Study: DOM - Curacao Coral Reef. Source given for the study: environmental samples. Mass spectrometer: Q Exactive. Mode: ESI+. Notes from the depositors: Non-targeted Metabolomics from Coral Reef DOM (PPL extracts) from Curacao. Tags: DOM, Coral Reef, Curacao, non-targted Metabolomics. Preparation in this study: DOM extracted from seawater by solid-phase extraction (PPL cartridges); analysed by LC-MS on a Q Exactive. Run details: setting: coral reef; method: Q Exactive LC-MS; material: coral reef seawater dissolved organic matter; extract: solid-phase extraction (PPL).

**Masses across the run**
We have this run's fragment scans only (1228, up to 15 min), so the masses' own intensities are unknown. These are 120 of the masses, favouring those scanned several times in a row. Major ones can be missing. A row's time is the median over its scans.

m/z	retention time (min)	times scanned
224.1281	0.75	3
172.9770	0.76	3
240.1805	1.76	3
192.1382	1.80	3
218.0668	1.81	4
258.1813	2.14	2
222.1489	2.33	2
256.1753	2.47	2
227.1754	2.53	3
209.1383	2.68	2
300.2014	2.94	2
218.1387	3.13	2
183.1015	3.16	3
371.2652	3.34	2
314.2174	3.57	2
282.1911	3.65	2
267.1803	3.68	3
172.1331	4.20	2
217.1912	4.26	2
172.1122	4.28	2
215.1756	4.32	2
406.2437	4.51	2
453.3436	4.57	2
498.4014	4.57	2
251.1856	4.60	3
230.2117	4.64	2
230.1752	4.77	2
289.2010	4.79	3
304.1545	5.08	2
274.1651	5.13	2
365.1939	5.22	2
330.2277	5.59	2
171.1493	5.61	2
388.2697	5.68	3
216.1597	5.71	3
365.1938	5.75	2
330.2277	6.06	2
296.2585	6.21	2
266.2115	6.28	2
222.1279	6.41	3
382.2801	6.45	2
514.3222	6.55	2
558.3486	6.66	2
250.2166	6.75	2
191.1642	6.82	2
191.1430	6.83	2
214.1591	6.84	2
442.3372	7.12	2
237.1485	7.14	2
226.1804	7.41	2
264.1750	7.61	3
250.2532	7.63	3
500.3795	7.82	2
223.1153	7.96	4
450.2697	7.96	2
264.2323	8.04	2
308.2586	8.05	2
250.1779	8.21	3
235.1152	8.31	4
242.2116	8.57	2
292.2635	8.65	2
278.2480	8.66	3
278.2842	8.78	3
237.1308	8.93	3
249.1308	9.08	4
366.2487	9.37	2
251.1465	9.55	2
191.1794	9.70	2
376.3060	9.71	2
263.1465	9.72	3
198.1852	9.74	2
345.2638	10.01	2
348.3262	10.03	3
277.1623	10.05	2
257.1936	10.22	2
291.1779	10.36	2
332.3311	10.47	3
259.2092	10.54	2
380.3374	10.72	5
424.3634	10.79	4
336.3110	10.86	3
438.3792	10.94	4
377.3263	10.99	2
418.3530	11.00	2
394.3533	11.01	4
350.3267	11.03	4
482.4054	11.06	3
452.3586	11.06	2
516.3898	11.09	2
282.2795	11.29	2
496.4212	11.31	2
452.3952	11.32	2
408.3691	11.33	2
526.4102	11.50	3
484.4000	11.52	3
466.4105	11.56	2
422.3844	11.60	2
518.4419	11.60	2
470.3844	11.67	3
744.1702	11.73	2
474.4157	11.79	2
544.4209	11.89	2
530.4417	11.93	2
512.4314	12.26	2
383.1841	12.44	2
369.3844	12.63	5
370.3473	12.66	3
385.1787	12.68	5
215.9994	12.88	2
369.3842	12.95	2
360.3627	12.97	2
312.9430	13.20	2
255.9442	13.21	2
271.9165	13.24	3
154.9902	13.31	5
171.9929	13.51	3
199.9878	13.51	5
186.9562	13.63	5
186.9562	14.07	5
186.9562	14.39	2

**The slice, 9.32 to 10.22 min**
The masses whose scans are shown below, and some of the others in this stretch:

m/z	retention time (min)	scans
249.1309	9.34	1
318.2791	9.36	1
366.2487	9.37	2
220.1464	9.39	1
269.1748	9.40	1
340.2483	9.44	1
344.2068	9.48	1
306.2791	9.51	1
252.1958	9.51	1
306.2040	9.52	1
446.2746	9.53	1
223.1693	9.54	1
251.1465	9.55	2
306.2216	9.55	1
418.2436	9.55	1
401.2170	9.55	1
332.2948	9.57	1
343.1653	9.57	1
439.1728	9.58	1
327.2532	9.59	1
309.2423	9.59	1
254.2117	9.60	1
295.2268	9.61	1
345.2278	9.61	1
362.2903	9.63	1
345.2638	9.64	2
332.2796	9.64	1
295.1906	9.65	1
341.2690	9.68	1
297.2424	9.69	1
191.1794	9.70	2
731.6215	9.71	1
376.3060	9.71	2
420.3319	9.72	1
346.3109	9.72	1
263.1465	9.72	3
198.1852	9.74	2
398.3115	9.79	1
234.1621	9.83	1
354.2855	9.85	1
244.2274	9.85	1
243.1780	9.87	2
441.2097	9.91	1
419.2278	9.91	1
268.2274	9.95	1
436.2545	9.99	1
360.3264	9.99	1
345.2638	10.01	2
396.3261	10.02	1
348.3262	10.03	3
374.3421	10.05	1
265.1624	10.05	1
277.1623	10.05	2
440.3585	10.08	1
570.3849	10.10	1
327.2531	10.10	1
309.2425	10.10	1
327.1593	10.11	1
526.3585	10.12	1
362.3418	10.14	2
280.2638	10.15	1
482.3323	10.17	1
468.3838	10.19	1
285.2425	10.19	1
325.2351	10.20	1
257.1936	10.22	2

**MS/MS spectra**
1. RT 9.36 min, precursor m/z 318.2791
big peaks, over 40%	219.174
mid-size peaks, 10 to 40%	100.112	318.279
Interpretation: The ion is C21H36NO+. Estimated probability 1.00.
Fragment ions:
318.279 precursor
219.174 C15H23O+
100.112 C6H14N+

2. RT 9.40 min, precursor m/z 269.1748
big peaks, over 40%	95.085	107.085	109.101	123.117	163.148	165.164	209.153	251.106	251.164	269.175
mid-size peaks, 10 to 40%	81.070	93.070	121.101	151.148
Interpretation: The ion is C15H25O4+. Estimated probability 1.00.
Fragment ions:
269.175 precursor
251.164 C15H23O3+
209.153 C13H21O2+
165.164 C12H21+
163.148 C12H19+
151.148 C11H19+
123.117 C9H15+
121.101 C9H13+
109.101 C8H13+
107.085 C8H11+
95.085 C7H11+
93.070 C7H9+
81.070 C6H9+

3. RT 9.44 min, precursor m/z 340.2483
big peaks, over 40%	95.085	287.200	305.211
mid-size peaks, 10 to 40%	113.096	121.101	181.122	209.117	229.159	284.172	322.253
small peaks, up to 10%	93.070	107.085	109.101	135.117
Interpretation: C19H34NO4+; most likely C19H30O4 as [M+NH4]+. No structure assigned. Estimated probability 0.96.
Fragment ions:
305.211 C19H29O3+
287.200 C19H27O2+
229.159 C16H21O+
209.117 C12H17O3+
181.122 C11H17O2+
135.117 C10H15+
121.101 C9H13+
113.096 C7H13O+
109.101 C8H13+
107.085 C8H11+
95.085 C7H11+
93.070 C7H9+

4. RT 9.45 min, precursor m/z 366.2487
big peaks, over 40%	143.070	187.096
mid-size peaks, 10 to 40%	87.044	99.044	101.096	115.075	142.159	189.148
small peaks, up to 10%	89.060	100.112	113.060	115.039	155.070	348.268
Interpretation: The ion is C17H36NO7+. Estimated probability 0.99.
Fragment ions:
189.148 C10H21O3+
187.096 C9H15O4+
155.070 C8H11O3+
143.070 C7H11O3+
115.075 C6H11O2+
115.039 C5H7O3+
113.060 C6H9O2+
101.096 C6H13O+
99.044 C5H7O2+
89.060 C4H9O2+
87.044 C4H7O2+

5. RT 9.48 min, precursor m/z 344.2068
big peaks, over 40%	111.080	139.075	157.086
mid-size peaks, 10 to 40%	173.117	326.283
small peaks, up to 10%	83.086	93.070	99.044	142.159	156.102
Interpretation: C17H30NO6+; most likely C17H26O6 as [M+NH4]+. No structure assigned. Estimated probability 0.93.
Fragment ions:
173.117 C9H17O3+
157.086 C8H13O3+
156.102 C8H14NO2+
139.075 C8H11O2+
111.080 C7H11O+
99.044 C5H7O2+
93.070 C7H9+
83.086 C6H11+

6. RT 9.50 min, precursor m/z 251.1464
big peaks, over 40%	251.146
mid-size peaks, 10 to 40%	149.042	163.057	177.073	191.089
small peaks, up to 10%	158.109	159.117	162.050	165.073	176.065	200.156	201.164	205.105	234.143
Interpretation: Tentative composition C15H23OS+. Estimated probability 0.76.
Fragment ions:
251.146 precursor
234.143 C15H22S+•
205.105 C13H17S+
201.164 C15H21+
191.089 C12H15S+
177.073 C11H13S+
176.065 C11H12S+•
165.073 C10H13S+
163.057 C10H11S+
159.117 C12H15+
149.042 C9H9S+

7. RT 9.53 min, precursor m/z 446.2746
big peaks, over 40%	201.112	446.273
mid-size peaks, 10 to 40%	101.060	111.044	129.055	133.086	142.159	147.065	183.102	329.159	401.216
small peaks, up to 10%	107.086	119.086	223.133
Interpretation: Tentative composition C22H40NO8+. Estimated probability 0.72.
Fragment ions:
446.273 precursor
401.216 C20H33O8+
329.159 C16H25O7+
223.133 C13H19O3+
201.112 C10H17O4+
183.102 C10H15O3+
147.065 C6H11O4+
133.086 C6H13O3+
129.055 C6H9O3+
119.086 C9H11+
111.044 C6H7O2+
107.086 C8H11+
101.060 C5H9O2+

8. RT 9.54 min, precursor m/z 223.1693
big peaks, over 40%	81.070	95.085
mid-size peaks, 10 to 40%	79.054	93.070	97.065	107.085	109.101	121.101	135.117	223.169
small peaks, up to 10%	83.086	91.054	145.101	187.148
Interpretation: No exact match. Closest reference: FA 20:3 ([M+H]+ 307.2632), shifted by -84.0939 (-C6H12). Ion C14H23O2+, neutral C14H22O2. Most simply C6H12 fewer (shorter chain), position undetermined. Treat the relationship as a lead only.
Fragment ions:
223.169 precursor
187.148 C14H19+
145.101 C11H13+
135.117 C10H15+
121.101 C9H13+
109.101 C8H13+
107.085 C8H11+
97.065 C6H9O+
95.085 C7H11+
93.070 C7H9+
91.054 C7H7+
83.086 C6H11+
81.070 C6H9+
79.054 C6H7+

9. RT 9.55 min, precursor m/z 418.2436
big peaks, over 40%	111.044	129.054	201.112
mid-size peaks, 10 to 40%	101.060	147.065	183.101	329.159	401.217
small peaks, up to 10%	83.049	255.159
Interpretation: Tentative: (AA-BD)2 cylic (C20H32O8, [M+NH4]+), O=C1CCCCC(=O)OCCCCOC(=O)CCCCC(=O)OCCCCO1, or a close isomer.
Fragment ions:
401.217 C20H33O8+
255.159 C14H23O4+
201.112 C10H17O4+
183.101 C10H15O3+
147.065 C6H11O4+
129.054 C6H9O3+
111.044 C6H7O2+
101.060 C5H9O2+
83.049 C5H7O+

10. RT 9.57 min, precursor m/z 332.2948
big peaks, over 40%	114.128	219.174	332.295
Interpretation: The ion is C22H38NO+. Estimated probability 1.00.
Fragment ions:
332.295 precursor
219.174 C15H23O+
114.128 C7H16N+

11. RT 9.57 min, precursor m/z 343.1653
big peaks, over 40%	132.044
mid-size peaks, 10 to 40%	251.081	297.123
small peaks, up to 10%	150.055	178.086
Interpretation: Tentatively CCOC(=O)Nc1ccccc1Cc1ccccc1NC(=O)OCC or a related isomer (C19H22N2O4, [M+H]+). Estimated probability 0.52.
Possible structures for C19H22N2O4 [M+H]+ (probability):
CCOC(=O)Nc1ccccc1Cc1ccccc1NC(=O)OCC 0.32
CCOC(=O)Nc1ccc(Cc2ccc(NC(=O)OCC)cc2)cc1 0.26
CCOC(=O)Nc1ccc(Cc2ccccc2NC(=O)OCC)cc1 0.06
not listed 0.36
Fragment ions:
297.123 C17H17N2O3+
178.086 C10H12NO2+
150.055 C8H8NO2+
132.044 C8H6NO+

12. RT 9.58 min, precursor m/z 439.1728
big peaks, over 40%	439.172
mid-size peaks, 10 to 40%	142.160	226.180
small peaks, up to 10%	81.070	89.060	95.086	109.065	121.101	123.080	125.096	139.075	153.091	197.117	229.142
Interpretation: Appears at about the same time as scan 9, and together they fit one molecule, C20H32O8, as [M+NH4]+ there and [M+K]+ here. The ion is then C20H32KO8+.
Fragment ions:
439.172 precursor
229.142 C12H21O4+
197.117 C11H17O3+
153.091 C9H13O2+
139.075 C8H11O2+
125.096 C8H13O+
123.080 C8H11O+
121.101 C9H13+
109.065 C7H9O+
95.086 C7H11+
89.060 C4H9O2+
81.070 C6H9+

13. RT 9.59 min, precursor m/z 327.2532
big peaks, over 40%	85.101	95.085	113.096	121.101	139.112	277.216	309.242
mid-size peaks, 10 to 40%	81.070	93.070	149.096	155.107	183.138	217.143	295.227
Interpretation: C19H35O4+; most likely C19H34O4 as [M+H]+. No structure assigned. Estimated probability 0.95. Likely class: Fatty Acyls.
Fragment ions:
309.242 C19H33O3+
295.227 C18H31O3+
277.216 C18H29O2+
217.143 C11H21O4+
183.138 C11H19O2+
155.107 C9H15O2+
149.096 C10H13O+
139.112 C9H15O+
121.101 C9H13+
113.096 C7H13O+
95.085 C7H11+
93.070 C7H9+
85.101 C6H13+
81.070 C6H9+

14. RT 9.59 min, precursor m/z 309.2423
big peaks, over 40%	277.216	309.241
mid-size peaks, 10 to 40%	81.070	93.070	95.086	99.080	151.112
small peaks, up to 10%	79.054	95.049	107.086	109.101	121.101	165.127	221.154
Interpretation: Appears at about the same time as scan 13, and together they fit one molecule, C19H34O4, as [M+H]+ there and [M+H-H2O]+ here. The ion is then C19H33O3+.
Fragment ions:
309.241 precursor
277.216 C18H29O2+
221.154 C14H21O2+
165.127 C11H17O+
151.112 C10H15O+
121.101 C9H13+
109.101 C8H13+
107.086 C8H11+
99.080 C6H11O+
95.086 C7H11+
95.049 C6H7O+
93.070 C7H9+
81.070 C6H9+
79.054 C6H7+

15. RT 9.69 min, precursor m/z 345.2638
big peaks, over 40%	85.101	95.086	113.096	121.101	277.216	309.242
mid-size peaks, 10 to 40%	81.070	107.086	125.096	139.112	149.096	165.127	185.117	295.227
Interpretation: Tentatively the lipid FA 18:1;O3 methyl ester (C19H36O5, [M+H]+). Estimated probability 0.54.
Fragment ions:
309.242 C19H33O3+
295.227 C18H31O3+
277.216 C18H29O2+
185.117 C10H17O3+
165.127 C11H17O+
149.096 C10H13O+
139.112 C9H15O+
125.096 C8H13O+
121.101 C9H13+
113.096 C7H13O+
107.086 C8H11+
95.086 C7H11+
85.101 C6H13+
81.070 C6H9+

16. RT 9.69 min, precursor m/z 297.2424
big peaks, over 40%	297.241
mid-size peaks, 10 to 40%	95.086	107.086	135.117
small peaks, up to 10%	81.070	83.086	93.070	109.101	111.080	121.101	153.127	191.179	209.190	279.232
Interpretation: The ion is C18H33O3+. Estimated probability 1.00.
Fragment ions:
297.241 precursor
279.232 C18H31O2+
209.190 C14H25O+
191.179 C14H23+
153.127 C10H17O+
135.117 C10H15+
121.101 C9H13+
111.080 C7H11O+
109.101 C8H13+
107.086 C8H11+
95.086 C7H11+
93.070 C7H9+
83.086 C6H11+
81.070 C6H9+

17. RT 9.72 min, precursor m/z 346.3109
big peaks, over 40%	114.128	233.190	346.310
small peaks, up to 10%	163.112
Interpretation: C23H40NO+; most likely C23H39NO as [M+H]+. No structure assigned. Estimated probability 0.74.
Fragment ions:
346.310 precursor
233.190 C16H25O+
163.112 C11H15O+
114.128 C7H16N+

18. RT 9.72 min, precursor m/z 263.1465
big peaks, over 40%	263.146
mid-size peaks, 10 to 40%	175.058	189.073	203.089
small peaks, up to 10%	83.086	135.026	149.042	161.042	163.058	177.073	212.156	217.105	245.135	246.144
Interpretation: C16H23OS+; most likely C16H22OS as [M+H]+. No structure assigned. Estimated probability 0.81.
Possible structures for C16H22OS [M+H]+ (probability):
CC1(C)CCCC2(C)c3ccccc3S(=O)CC12 (in silico) 0.11
not listed 0.89
Fragment ions:
263.146 precursor
245.135 C16H21S+
217.105 C14H17S+
203.089 C13H15S+
189.073 C12H13S+
177.073 C11H13S+
175.058 C11H11S+
163.058 C10H11S+
161.042 C10H9S+
149.042 C9H9S+
135.026 C8H7S+
83.086 C6H11+

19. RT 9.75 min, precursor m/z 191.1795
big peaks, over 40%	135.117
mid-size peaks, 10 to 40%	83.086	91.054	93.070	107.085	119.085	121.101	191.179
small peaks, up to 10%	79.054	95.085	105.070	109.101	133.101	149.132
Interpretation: The ion is C14H23+. Estimated probability 1.00.
Fragment ions:
191.179 precursor
149.132 C11H17+
135.117 C10H15+
133.101 C10H13+
121.101 C9H13+
119.085 C9H11+
109.101 C8H13+
107.085 C8H11+
105.070 C8H9+
95.085 C7H11+
93.070 C7H9+
91.054 C7H7+
83.086 C6H11+
79.054 C6H7+

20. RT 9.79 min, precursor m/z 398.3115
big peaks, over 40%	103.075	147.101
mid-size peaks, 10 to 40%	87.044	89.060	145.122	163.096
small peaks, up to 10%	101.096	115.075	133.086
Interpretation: C19H44NO7+; most likely C19H40O7 as [M+NH4]+. No structure assigned. Estimated probability 0.77. Likely class: Organooxygen compounds.
Fragment ions:
163.096 C7H15O4+
147.101 C7H15O3+
145.122 C8H17O2+
133.086 C6H13O3+
115.075 C6H11O2+
103.075 C5H11O2+
101.096 C6H13O+
89.060 C4H9O2+
87.044 C4H7O2+

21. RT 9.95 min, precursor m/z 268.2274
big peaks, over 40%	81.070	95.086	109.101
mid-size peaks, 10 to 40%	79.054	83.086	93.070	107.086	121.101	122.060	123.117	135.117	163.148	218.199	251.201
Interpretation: The ion is C16H30NO2+. Estimated probability 0.97.
Fragment ions:
251.201 C16H27O2+
163.148 C12H19+
135.117 C10H15+
123.117 C9H15+
122.060 C7H8NO+
121.101 C9H13+
109.101 C8H13+
107.086 C8H11+
95.086 C7H11+
93.070 C7H9+
83.086 C6H11+
81.070 C6H9+
79.054 C6H7+

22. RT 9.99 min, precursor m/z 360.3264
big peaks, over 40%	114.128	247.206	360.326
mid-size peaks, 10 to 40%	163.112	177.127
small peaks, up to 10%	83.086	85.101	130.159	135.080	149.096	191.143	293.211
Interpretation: C24H42NO+; most likely C24H41NO as [M+H]+. No structure assigned. Estimated probability 0.72.
Fragment ions:
360.326 precursor
247.206 C17H27O+
191.143 C13H19O+
177.127 C12H17O+
163.112 C11H15O+
149.096 C10H13O+
135.080 C9H11O+
130.159 C8H20N+
114.128 C7H16N+
85.101 C6H13+
83.086 C6H11+

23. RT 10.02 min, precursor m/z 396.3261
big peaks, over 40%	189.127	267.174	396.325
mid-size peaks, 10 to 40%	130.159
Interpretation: Tentative composition C27H42NO+. Estimated probability 0.88.
Fragment ions:
396.325 precursor
267.174 C19H23O+
189.127 C13H17O+
130.159 C8H20N+

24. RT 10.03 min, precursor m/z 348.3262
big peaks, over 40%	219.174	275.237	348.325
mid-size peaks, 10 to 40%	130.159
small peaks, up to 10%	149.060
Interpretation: The ion is C23H42NO+. Estimated probability 0.98. Likely class: Benzene and substituted derivatives.
Fragment ions:
348.325 precursor
275.237 C19H31O+
219.174 C15H23O+
130.159 C8H20N+

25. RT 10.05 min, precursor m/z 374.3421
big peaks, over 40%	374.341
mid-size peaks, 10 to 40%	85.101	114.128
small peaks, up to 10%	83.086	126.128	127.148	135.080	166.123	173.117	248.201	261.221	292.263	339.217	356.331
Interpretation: C25H44NO+; most likely C25H43NO as [M+H]+. No structure assigned. Estimated probability 0.94.
Fragment ions:
374.341 precursor
356.331 C25H42N+
292.263 C19H34NO+
261.221 C18H29O+
248.201 C16H26NO+
166.123 C10H16NO+
135.080 C9H11O+
127.148 C9H19+
126.128 C8H16N+
114.128 C7H16N+
85.101 C6H13+
83.086 C6H11+

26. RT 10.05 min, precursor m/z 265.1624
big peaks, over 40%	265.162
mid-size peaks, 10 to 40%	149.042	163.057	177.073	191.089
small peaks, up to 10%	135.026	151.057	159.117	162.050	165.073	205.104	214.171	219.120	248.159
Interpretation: Tentative composition C16H25OS+. Estimated probability 0.89.
Fragment ions:
265.162 precursor
248.159 C16H24S+•
219.120 C14H19S+
205.104 C13H17S+
191.089 C12H15S+
177.073 C11H13S+
165.073 C10H13S+
163.057 C10H11S+
159.117 C12H15+
151.057 C9H11S+
149.042 C9H9S+
135.026 C8H7S+

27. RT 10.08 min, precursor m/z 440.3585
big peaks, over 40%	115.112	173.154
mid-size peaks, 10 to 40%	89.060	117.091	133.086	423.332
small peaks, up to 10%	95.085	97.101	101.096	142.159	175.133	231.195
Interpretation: C22H50NO7+; most likely C22H46O7 as [M+NH4]+. No structure assigned. Estimated probability 0.98.
Possible structures for C22H46O7 [M+NH4]+ (probability):
CCCCOCC(C)OCC(C)OCC(C)OCC(C)OCC(C)OCC(C)O 0.24
CCCCOC(C)COC(C)COC(C)COC(C)COC(C)COC(C)CO 0.07
not listed 0.69
Fragment ions:
423.332 C22H47O7+
231.195 C13H27O3+
175.133 C9H19O3+
173.154 C10H21O2+
133.086 C6H13O3+
117.091 C6H13O2+
115.112 C7H15O+
101.096 C6H13O+
97.101 C7H13+
95.085 C7H11+
89.060 C4H9O2+

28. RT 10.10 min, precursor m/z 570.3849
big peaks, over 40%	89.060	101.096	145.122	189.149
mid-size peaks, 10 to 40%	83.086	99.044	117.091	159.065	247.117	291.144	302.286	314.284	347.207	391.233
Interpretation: C27H56NO11+; most likely C27H52O11 as [M+NH4]+. No structure assigned. Estimated probability 0.97.
Possible structures for C27H52O11 [M+NH4]+ (probability):
CCCCOCCOCCOCCOCCOC(=O)CCCC(=O)OCCOCCOCCOCCCC (in silico) 0.13
not listed 0.87
Fragment ions:
291.144 C13H23O7+
247.117 C11H19O6+
189.149 C10H21O3+
159.065 C7H11O4+
145.122 C8H17O2+
117.091 C6H13O2+
101.096 C6H13O+
99.044 C5H7O2+
89.060 C4H9O2+
83.086 C6H11+

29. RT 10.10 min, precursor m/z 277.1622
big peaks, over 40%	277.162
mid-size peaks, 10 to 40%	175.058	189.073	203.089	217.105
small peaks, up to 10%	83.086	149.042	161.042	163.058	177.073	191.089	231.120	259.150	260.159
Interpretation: The ion is C17H25OS+. Estimated probability 0.91.
Fragment ions:
277.162 precursor
231.120 C15H19S+
217.105 C14H17S+
203.089 C13H15S+
191.089 C12H15S+
189.073 C12H13S+
177.073 C11H13S+
175.058 C11H11S+
163.058 C10H11S+
161.042 C10H9S+
149.042 C9H9S+
83.086 C6H11+

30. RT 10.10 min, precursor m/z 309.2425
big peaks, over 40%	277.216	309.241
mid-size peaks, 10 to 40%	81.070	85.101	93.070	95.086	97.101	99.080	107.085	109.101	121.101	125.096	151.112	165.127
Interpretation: The ion is C19H33O3+. Estimated probability 1.00.
Fragment ions:
309.241 precursor
277.216 C18H29O2+
165.127 C11H17O+
151.112 C10H15O+
125.096 C8H13O+
121.101 C9H13+
109.101 C8H13+
107.085 C8H11+
99.080 C6H11O+
97.101 C7H13+
95.086 C7H11+
93.070 C7H9+
85.101 C6H13+
81.070 C6H9+

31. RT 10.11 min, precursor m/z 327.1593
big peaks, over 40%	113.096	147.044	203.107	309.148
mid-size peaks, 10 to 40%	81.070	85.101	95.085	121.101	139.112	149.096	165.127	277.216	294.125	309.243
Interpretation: The ion is C20H23O4+. Estimated probability 0.99.
Fragment ions:
309.148 C20H21O3+
294.125 C19H18O3+•
203.107 C13H15O2+
165.127 C11H17O+
149.096 C10H13O+
147.044 C9H7O2+
139.112 C9H15O+
121.101 C9H13+
113.096 C7H13O+
95.085 C7H11+
85.101 C6H13+
81.070 C6H9+

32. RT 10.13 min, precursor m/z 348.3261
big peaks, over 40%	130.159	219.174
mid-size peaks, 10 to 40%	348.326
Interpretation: The ion is C23H42NO+. Estimated probability 1.00. Likely class: Benzene and substituted derivatives.
Fragment ions:
348.326 precursor
219.174 C15H23O+
130.159 C8H20N+

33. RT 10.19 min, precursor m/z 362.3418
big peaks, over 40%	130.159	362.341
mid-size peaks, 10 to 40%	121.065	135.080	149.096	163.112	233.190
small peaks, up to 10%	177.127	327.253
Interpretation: C24H44NO+; most likely C24H43NO as [M+H]+. No structure assigned. Estimated probability 0.86.
Fragment ions:
362.341 precursor
233.190 C16H25O+
177.127 C12H17O+
163.112 C11H15O+
149.096 C10H13O+
135.080 C9H11O+
130.159 C8H20N+
121.065 C8H9O+

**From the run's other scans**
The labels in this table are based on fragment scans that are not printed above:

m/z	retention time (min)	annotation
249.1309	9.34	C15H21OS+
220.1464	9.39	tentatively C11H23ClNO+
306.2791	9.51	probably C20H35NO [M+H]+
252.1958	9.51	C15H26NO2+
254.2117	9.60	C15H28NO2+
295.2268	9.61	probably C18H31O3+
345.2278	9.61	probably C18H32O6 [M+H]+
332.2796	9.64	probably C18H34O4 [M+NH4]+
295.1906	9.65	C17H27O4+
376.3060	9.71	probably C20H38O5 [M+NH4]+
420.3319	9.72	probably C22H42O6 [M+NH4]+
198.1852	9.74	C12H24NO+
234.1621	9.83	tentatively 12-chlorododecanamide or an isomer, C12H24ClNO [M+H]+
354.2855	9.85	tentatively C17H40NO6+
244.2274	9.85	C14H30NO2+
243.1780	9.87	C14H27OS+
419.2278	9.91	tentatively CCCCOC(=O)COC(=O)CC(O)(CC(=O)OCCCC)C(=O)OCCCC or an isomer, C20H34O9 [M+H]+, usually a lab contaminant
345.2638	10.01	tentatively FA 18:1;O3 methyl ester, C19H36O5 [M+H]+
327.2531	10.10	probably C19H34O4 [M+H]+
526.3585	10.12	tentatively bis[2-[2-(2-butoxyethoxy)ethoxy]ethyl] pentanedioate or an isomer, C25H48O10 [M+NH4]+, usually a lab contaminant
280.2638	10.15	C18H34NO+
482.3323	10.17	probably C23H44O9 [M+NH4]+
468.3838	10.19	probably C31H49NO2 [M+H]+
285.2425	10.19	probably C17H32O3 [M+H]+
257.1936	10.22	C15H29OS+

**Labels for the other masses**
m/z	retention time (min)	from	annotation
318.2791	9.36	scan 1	C21H36NO+
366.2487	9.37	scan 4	C17H36NO7+
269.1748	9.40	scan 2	C15H25O4+
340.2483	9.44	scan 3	probably C19H30O4 [M+NH4]+
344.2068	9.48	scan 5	probably C17H26O6 [M+NH4]+
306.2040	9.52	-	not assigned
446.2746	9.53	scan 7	tentatively C22H40NO8+
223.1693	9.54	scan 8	probably C14H22O2 [M+H]+
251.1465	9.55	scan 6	tentatively C15H23OS+
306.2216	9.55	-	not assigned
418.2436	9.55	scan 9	tentatively (AA-BD)2 cylic or an isomer, C20H32O8 [M+NH4]+, usually a lab contaminant
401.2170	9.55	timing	probably [M+H]+ of the molecule that gives 418.2436 (tentatively (AA-BD)2 cylic or an isomer), usually a lab contaminant
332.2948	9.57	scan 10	C22H38NO+
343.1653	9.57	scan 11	tentatively CCOC(=O)Nc1ccccc1Cc1ccccc1NC(=O)OCC or an isomer, C19H22N2O4 [M+H]+, usually a lab contaminant
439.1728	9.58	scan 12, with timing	probably [M+K]+ of the molecule that gives 418.2436 (tentatively (AA-BD)2 cylic or an isomer), usually a lab contaminant
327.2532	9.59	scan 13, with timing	probably [M+H-H2O]+ of the molecule that gives 345.2638 (tentatively FA 18:1;O3 methyl ester)
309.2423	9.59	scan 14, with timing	probably [M+H-2H2O]+ of the molecule that gives 345.2638 (tentatively FA 18:1;O3 methyl ester)
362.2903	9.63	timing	probably [M+NH4]+ of the molecule that gives 345.2638 (tentatively FA 18:1;O3 methyl ester)
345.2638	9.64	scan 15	tentatively FA 18:1;O3 methyl ester, C19H36O5 [M+H]+
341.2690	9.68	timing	probably [M+H-H2O]+ of the molecule that gives 376.3060 (C20H38O5)
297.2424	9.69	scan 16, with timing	probably [M+H-H2O]+ of the molecule that gives 332.2796 (C18H34O4)
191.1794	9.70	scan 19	C14H23+
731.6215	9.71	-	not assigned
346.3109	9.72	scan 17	probably C23H39NO [M+H]+
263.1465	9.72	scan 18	probably C16H22OS [M+H]+
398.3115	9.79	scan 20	probably C19H40O7 [M+NH4]+
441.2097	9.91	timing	probably [M+Na]+ of the molecule that gives 419.2278 (C20H34O9), usually a lab contaminant
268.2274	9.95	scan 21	C16H30NO2+
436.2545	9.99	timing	probably [M+NH4]+ of the molecule that gives 419.2278 (C20H34O9), usually a lab contaminant
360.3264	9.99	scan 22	probably C24H41NO [M+H]+
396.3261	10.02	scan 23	tentatively C27H42NO+
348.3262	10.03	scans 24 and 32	C23H42NO+
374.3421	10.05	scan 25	probably C25H43NO [M+H]+
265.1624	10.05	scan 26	tentatively C16H25OS+
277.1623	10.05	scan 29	C17H25OS+
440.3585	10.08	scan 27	probably C22H46O7 [M+NH4]+, in a PEG-type series, so probably a contaminant
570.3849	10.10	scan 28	probably C27H52O11 [M+NH4]+
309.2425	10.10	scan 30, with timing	probably [M+H-H2O]+ of the molecule that gives 327.2531 (C19H34O4)
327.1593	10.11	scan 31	C20H23O4+
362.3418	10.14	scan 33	probably C24H43NO [M+H]+
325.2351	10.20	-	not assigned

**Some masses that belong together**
- At 9.55 min, 3 masses probably come from one molecule, tentatively (AA-BD)2 cylic or an isomer (C20H32O8), usually a lab contaminant: 418.2436 [M+NH4]+, 401.2170 [M+H]+ and 439.1728 [M+K]+.
- At 9.64 min, 4 masses probably come from one molecule, tentatively FA 18:1;O3 methyl ester (C19H36O5): 345.2638 [M+H]+, 362.2903 [M+NH4]+, 327.2532 [M+H-H2O]+ and 309.2423 [M+H-2H2O]+.
- At 9.64 min, 2 masses probably come from one molecule, C18H34O4: 332.2796 [M+NH4]+ and 297.2424 [M+H-H2O]+.
- At 9.71 min, 2 masses probably come from one molecule, C20H38O5: 376.3060 [M+NH4]+ and 341.2690 [M+H-H2O]+.
- At 9.91 min, 3 masses probably come from one molecule, tentatively CCCCOC(=O)COC(=O)CC(O)(CC(=O)OCCCC)C(=O)OCCCC or an isomer (C20H34O9), usually a lab contaminant: 419.2278 [M+H]+, 441.2097 [M+Na]+ and 436.2545 [M+NH4]+.
- At 10.10 min, 2 masses probably come from one molecule, C19H34O4: 327.2531 [M+H]+ and 309.2425 [M+H-H2O]+.